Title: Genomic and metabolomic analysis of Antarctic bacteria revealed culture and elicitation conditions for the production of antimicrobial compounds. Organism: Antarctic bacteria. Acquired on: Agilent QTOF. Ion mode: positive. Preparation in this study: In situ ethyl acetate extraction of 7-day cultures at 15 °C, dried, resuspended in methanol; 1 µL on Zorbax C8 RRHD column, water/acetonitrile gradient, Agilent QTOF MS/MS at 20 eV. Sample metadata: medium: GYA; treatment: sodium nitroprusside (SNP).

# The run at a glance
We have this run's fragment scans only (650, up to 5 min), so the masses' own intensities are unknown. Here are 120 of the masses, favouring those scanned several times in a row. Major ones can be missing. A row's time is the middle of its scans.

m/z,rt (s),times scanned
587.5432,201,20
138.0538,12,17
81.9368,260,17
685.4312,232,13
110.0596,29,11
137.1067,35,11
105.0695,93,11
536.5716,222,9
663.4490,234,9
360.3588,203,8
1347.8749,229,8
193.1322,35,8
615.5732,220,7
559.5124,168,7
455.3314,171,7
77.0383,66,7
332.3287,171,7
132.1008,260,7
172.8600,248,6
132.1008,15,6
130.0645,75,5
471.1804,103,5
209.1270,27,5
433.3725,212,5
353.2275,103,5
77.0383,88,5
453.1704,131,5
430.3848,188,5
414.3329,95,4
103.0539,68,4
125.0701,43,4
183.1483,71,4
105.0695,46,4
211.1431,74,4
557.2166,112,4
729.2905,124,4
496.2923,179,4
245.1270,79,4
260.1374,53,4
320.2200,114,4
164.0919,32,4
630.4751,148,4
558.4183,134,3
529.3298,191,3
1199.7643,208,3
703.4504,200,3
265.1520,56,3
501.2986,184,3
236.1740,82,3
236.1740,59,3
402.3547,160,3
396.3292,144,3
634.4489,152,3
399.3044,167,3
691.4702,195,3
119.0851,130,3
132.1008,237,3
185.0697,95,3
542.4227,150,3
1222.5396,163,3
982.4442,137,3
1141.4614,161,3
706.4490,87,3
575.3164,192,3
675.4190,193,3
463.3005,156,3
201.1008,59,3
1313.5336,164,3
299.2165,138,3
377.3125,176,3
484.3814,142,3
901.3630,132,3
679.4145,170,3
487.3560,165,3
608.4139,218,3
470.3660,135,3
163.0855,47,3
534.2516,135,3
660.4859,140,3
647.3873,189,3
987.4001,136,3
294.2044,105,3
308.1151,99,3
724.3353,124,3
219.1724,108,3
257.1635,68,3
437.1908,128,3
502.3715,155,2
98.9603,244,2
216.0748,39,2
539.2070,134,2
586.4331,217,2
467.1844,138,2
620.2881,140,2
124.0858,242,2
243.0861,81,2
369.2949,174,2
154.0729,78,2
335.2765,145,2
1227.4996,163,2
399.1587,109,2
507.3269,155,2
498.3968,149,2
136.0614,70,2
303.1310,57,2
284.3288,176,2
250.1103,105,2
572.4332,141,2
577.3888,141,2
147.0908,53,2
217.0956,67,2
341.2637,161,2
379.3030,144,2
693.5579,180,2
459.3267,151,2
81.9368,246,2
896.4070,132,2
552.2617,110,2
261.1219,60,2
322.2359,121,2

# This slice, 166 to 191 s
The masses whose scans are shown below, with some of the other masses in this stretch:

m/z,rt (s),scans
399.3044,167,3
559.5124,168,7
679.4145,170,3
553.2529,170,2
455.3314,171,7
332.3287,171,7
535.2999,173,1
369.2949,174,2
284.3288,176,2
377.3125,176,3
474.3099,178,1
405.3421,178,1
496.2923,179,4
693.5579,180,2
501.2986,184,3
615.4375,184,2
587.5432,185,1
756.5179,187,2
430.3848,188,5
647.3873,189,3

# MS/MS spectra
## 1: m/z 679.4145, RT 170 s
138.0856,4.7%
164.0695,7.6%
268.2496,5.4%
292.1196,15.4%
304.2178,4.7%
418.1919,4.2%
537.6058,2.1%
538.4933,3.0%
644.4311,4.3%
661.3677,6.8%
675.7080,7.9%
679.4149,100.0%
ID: Tentative composition C39H60NaO8+. Another ion of the same compound would help confirm this.

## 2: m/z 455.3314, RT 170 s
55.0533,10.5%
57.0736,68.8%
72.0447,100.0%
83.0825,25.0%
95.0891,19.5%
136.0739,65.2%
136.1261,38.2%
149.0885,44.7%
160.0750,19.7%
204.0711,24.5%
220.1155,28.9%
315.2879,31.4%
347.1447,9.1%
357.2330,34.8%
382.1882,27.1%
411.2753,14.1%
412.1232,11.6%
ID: Tentative composition C24H48NaO6+. This scan alone may not settle the call. Some main peaks are unassigned, so the spectrum may be mixed.

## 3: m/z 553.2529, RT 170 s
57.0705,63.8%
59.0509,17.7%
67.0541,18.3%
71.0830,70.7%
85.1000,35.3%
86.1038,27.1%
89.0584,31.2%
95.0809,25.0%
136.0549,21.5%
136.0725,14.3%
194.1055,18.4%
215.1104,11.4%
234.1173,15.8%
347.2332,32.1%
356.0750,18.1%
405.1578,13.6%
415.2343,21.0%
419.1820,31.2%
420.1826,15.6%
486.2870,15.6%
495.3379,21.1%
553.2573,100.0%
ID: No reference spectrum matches. No formula scored well. Fragments with one fitting formula: 89.0584 C4H9O2+, 85.1000 C6H13+, 57.0705 C4H9+.

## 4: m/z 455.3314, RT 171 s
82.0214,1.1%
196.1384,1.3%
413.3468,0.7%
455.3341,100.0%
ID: Tentative composition C24H48NaO6+. This scan alone may not settle the call.

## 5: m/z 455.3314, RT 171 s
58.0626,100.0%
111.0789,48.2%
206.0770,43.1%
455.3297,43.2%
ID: Tentative composition C24H48NaO6+. This scan alone may not settle the call.

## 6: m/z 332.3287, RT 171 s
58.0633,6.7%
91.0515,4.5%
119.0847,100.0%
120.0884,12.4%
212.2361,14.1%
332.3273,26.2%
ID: Likely Benzyl-dimethyl-tetradecylammonium, CCCCCCCCCCCCCC[N+](C)(C)Cc1ccccc1 or a close isomer (C23H42N, [M]+). Estimated probability 0.84. Likely class: Benzene and substituted derivatives. This scan alone may not settle the call.
Peak assignments: 332.3273 = C23H42N+ precursor | 212.2361 = C14H30N+ | 119.0847 = C9H11+

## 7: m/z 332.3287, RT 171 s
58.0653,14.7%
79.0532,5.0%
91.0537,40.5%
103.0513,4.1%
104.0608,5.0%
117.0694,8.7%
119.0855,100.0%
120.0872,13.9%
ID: [M]+ of C23H42N; a weak lead is dodecyl-[(4-ethylphenyl)methyl]-dimethylazanium, CCCCCCCCCCCC[N+](C)(C)Cc1ccc(CC)cc1 or something close to it. Estimated probability 0.69. Likely class: Benzene and substituted derivatives.
Peak assignments: 119.0855 = C9H11+ | 117.0694 = C9H9+ | 91.0537 = C7H7+ | 79.0532 = C6H7+ | 58.0653 = C3H8N+

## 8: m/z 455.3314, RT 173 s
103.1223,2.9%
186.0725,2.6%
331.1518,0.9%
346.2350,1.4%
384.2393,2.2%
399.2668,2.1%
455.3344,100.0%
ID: Tentative composition C24H48NaO6+. This scan alone may not settle the call.

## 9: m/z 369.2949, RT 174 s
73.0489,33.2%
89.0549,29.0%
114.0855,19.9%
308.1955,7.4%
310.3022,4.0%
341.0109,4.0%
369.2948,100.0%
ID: Reads as siloxane background ion. This scan alone may not settle the call. Estimated probability 0.93.

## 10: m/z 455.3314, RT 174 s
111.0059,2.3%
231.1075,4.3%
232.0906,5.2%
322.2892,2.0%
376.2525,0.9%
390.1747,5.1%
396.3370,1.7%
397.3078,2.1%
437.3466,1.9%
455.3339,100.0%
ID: Tentative composition C24H48NaO6+. This scan alone may not settle the call.

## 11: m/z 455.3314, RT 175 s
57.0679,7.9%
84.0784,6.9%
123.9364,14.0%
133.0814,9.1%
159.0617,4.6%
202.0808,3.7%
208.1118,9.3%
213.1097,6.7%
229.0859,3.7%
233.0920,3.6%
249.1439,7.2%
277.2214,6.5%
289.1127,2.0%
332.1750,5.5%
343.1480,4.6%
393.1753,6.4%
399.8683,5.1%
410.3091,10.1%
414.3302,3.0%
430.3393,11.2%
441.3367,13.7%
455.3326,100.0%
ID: Tentative composition C24H48NaO6+. This scan alone may not settle the call.

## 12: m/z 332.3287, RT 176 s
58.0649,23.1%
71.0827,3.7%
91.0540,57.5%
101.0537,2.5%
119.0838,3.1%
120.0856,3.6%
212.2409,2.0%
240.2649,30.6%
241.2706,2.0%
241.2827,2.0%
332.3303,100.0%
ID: Likely Benzyl-dimethyl-tetradecylammonium, CCCCCCCCCCCCCC[N+](C)(C)Cc1ccccc1 or a close isomer (C23H42N, [M]+). Estimated probability 0.89. Likely class: Benzene and substituted derivatives. This scan alone may not settle the call.
Peak assignments: 332.3303 = C23H42N+ precursor | 119.0838 = C9H11+ | 91.0540 = C7H7+ | 58.0649 = C3H8N+

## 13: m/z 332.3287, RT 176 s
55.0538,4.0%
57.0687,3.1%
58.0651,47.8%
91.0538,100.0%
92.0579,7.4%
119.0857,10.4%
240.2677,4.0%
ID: Benzyl-dimethyl-tetradecylammonium, CCCCCCCCCCCCCC[N+](C)(C)Cc1ccccc1 or a close isomer (C23H42N, [M]+). Estimated probability 0.94. Likely class: Benzene and substituted derivatives.
Peak assignments: 240.2677 = C16H34N+ (loss of C7H8) | 119.0857 = C9H11+ | 91.0538 = C7H7+ | 58.0651 = C3H8N+

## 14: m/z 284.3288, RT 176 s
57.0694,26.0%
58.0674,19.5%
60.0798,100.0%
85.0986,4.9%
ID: Likely formula C19H42N ([M]+, ion C19H42N+). Estimated probability 0.99. Likely class: Organonitrogen compounds.
Candidates for C19H42N [M]+, with the chance of each: cetrimonium, CCCCCCCCCCCCCCCC[N+](C)(C)C, p=17% | other, p=83%
Peak assignments: 60.0798 = C3H10N+ | 57.0694 = C4H9+

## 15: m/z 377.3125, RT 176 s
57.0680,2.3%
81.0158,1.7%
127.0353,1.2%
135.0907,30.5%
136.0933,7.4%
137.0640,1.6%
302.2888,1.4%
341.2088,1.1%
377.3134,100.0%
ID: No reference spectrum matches. Candidate ion formulas, none certain: C23H41N2O2+, score 0.11.

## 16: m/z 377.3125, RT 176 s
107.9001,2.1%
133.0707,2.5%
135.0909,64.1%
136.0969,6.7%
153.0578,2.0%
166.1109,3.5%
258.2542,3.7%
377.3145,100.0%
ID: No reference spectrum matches. Candidate ion formulas, none certain: C23H41N2O2+, score 0.13.

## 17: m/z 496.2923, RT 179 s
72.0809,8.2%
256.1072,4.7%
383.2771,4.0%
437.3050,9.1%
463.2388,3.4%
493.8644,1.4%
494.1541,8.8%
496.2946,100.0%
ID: Tentative composition C28H44NNaO3P+. Another ion of the same compound would help confirm this.

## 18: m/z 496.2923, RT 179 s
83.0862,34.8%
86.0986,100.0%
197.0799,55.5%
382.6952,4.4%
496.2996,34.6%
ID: Tentative composition C28H44NNaO3P+. Another ion of the same compound would help confirm this.

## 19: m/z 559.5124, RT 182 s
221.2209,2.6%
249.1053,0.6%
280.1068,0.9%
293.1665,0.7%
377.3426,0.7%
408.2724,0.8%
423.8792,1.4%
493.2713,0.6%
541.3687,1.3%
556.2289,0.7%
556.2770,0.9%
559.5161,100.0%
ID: Tentative composition C34H68N2NaO2+. Another ion of the same compound would help confirm this.

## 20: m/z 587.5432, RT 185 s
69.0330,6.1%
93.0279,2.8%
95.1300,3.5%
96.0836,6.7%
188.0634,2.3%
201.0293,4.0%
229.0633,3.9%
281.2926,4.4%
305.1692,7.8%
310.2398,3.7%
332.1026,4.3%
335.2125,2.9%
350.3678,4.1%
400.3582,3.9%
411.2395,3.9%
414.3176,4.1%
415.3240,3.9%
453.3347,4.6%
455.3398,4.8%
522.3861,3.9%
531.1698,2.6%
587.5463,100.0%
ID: Ion formula C36H72N2NaO2+; adduct and structure open. Another ion of the same compound would help confirm this.

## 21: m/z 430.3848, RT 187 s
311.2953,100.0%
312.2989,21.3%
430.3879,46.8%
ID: [M]+ of C25H52NO4; a weak lead is bis(2-hydroxyethyl)-methyl-(2-octadecanoyloxyethyl)azanium, CCCCCCCCCCCCCCCCCC(=O)OCC[N+](C)(CCO)CCO or something close to it. Estimated probability 0.62.
Peak assignments: 430.3879 = C25H52NO4+ precursor | 311.2953 = C20H39O2+

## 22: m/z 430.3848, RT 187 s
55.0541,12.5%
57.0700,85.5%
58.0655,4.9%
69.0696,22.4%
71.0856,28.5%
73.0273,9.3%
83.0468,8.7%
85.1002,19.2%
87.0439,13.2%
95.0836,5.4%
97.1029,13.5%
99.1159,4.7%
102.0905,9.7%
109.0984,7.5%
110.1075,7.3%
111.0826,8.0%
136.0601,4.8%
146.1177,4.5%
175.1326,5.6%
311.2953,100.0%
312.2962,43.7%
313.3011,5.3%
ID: Tentative composition C25H52NO4+. Estimated probability 0.53.
Peak assignments: 311.2953 = C20H39O2+ | 175.1326 = C9H19O3+ | 146.1177 = C7H16NO2+ | 136.0601 = C4H10NO4+ | 102.0905 = C5H12NO+ | 99.1159 = C7H15+ | 87.0439 = C4H7O2+ | 85.1002 = C6H13+ | 73.0273 = C3H5O2+ | 71.0856 = C5H11+ | 69.0696 = C5H9+ | 58.0655 = C3H8N+ | 57.0700 = C4H9+ | 55.0541 = C4H7+

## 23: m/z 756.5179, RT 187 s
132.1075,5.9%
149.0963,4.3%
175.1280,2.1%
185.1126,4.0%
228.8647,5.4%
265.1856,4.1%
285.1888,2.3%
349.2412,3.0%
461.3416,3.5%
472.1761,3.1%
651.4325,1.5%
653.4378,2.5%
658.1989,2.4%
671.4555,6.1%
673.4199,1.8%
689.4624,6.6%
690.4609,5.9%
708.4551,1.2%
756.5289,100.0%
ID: Tentative composition C41H75NO9P+. This scan alone may not settle the call. Estimated probability 0.68.
Peak assignments: 708.4551 = C39H67NO8P+ | 671.4555 = C37H68O8P+ (loss of C4H7NO) | 651.4325 = C37H64O7P+ | 149.0963 = C10H13O+

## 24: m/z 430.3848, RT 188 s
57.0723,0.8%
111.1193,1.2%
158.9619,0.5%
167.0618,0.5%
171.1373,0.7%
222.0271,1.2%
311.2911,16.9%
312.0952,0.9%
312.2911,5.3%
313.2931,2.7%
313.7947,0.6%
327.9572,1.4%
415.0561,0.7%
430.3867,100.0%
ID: [M]+ of C25H52NO4; a weak lead is bis(2-hydroxyethyl)-methyl-(2-octadecanoyloxyethyl)azanium, CCCCCCCCCCCCCCCCCC(=O)OCC[N+](C)(CCO)CCO or something close to it. Estimated probability 0.59.
Peak assignments: 430.3867 = C25H52NO4+ precursor | 312.2911 = C19H38NO2+ | 311.2911 = C20H39O2+ | 171.1373 = C10H19O2+

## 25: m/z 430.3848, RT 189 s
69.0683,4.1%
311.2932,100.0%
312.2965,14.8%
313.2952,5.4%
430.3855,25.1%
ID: [M]+ of C25H52NO4; a weak lead is bis(2-hydroxyethyl)-methyl-(2-octadecanoyloxyethyl)azanium, CCCCCCCCCCCCCCCCCC(=O)OCC[N+](C)(CCO)CCO or something close to it. Estimated probability 0.60.
Peak assignments: 430.3855 = C25H52NO4+ precursor | 311.2932 = C20H39O2+ | 69.0683 = C5H9+

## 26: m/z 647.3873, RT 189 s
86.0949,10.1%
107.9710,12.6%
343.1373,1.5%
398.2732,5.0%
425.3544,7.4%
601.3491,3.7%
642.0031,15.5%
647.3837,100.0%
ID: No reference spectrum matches. No formula scored well. Losses from the precursor: C2H6O to 601.3491. Fragments with one fitting formula: 86.0949 C5H12N+.

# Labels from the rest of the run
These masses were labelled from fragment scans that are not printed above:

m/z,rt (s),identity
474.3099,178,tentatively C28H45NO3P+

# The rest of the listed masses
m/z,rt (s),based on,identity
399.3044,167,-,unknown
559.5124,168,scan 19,tentatively C34H68N2NaO2+
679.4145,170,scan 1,tentatively C39H60NaO8+
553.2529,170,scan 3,unknown
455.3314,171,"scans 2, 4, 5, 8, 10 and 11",tentatively C24H48NaO6+ (the spectrum may be mixed)
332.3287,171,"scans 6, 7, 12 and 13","likely Benzyl-dimethyl-tetradecylammonium or an isomer, C23H42N [M]+, usually a lab contaminant"
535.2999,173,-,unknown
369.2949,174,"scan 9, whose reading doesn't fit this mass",unknown
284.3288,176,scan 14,probably C19H42N [M]+
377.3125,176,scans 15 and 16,unknown
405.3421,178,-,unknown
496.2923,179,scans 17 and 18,tentatively C28H44NNaO3P+
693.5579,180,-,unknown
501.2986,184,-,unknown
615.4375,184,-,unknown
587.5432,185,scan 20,probably C36H72N2NaO2+
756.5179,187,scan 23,tentatively C41H75NO9P+
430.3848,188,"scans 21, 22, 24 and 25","tentatively bis(2-hydroxyethyl)-methyl-(2-octadecanoyloxyethyl)azanium or an isomer, C25H52NO4 [M]+, usually a lab contaminant"
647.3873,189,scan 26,unknown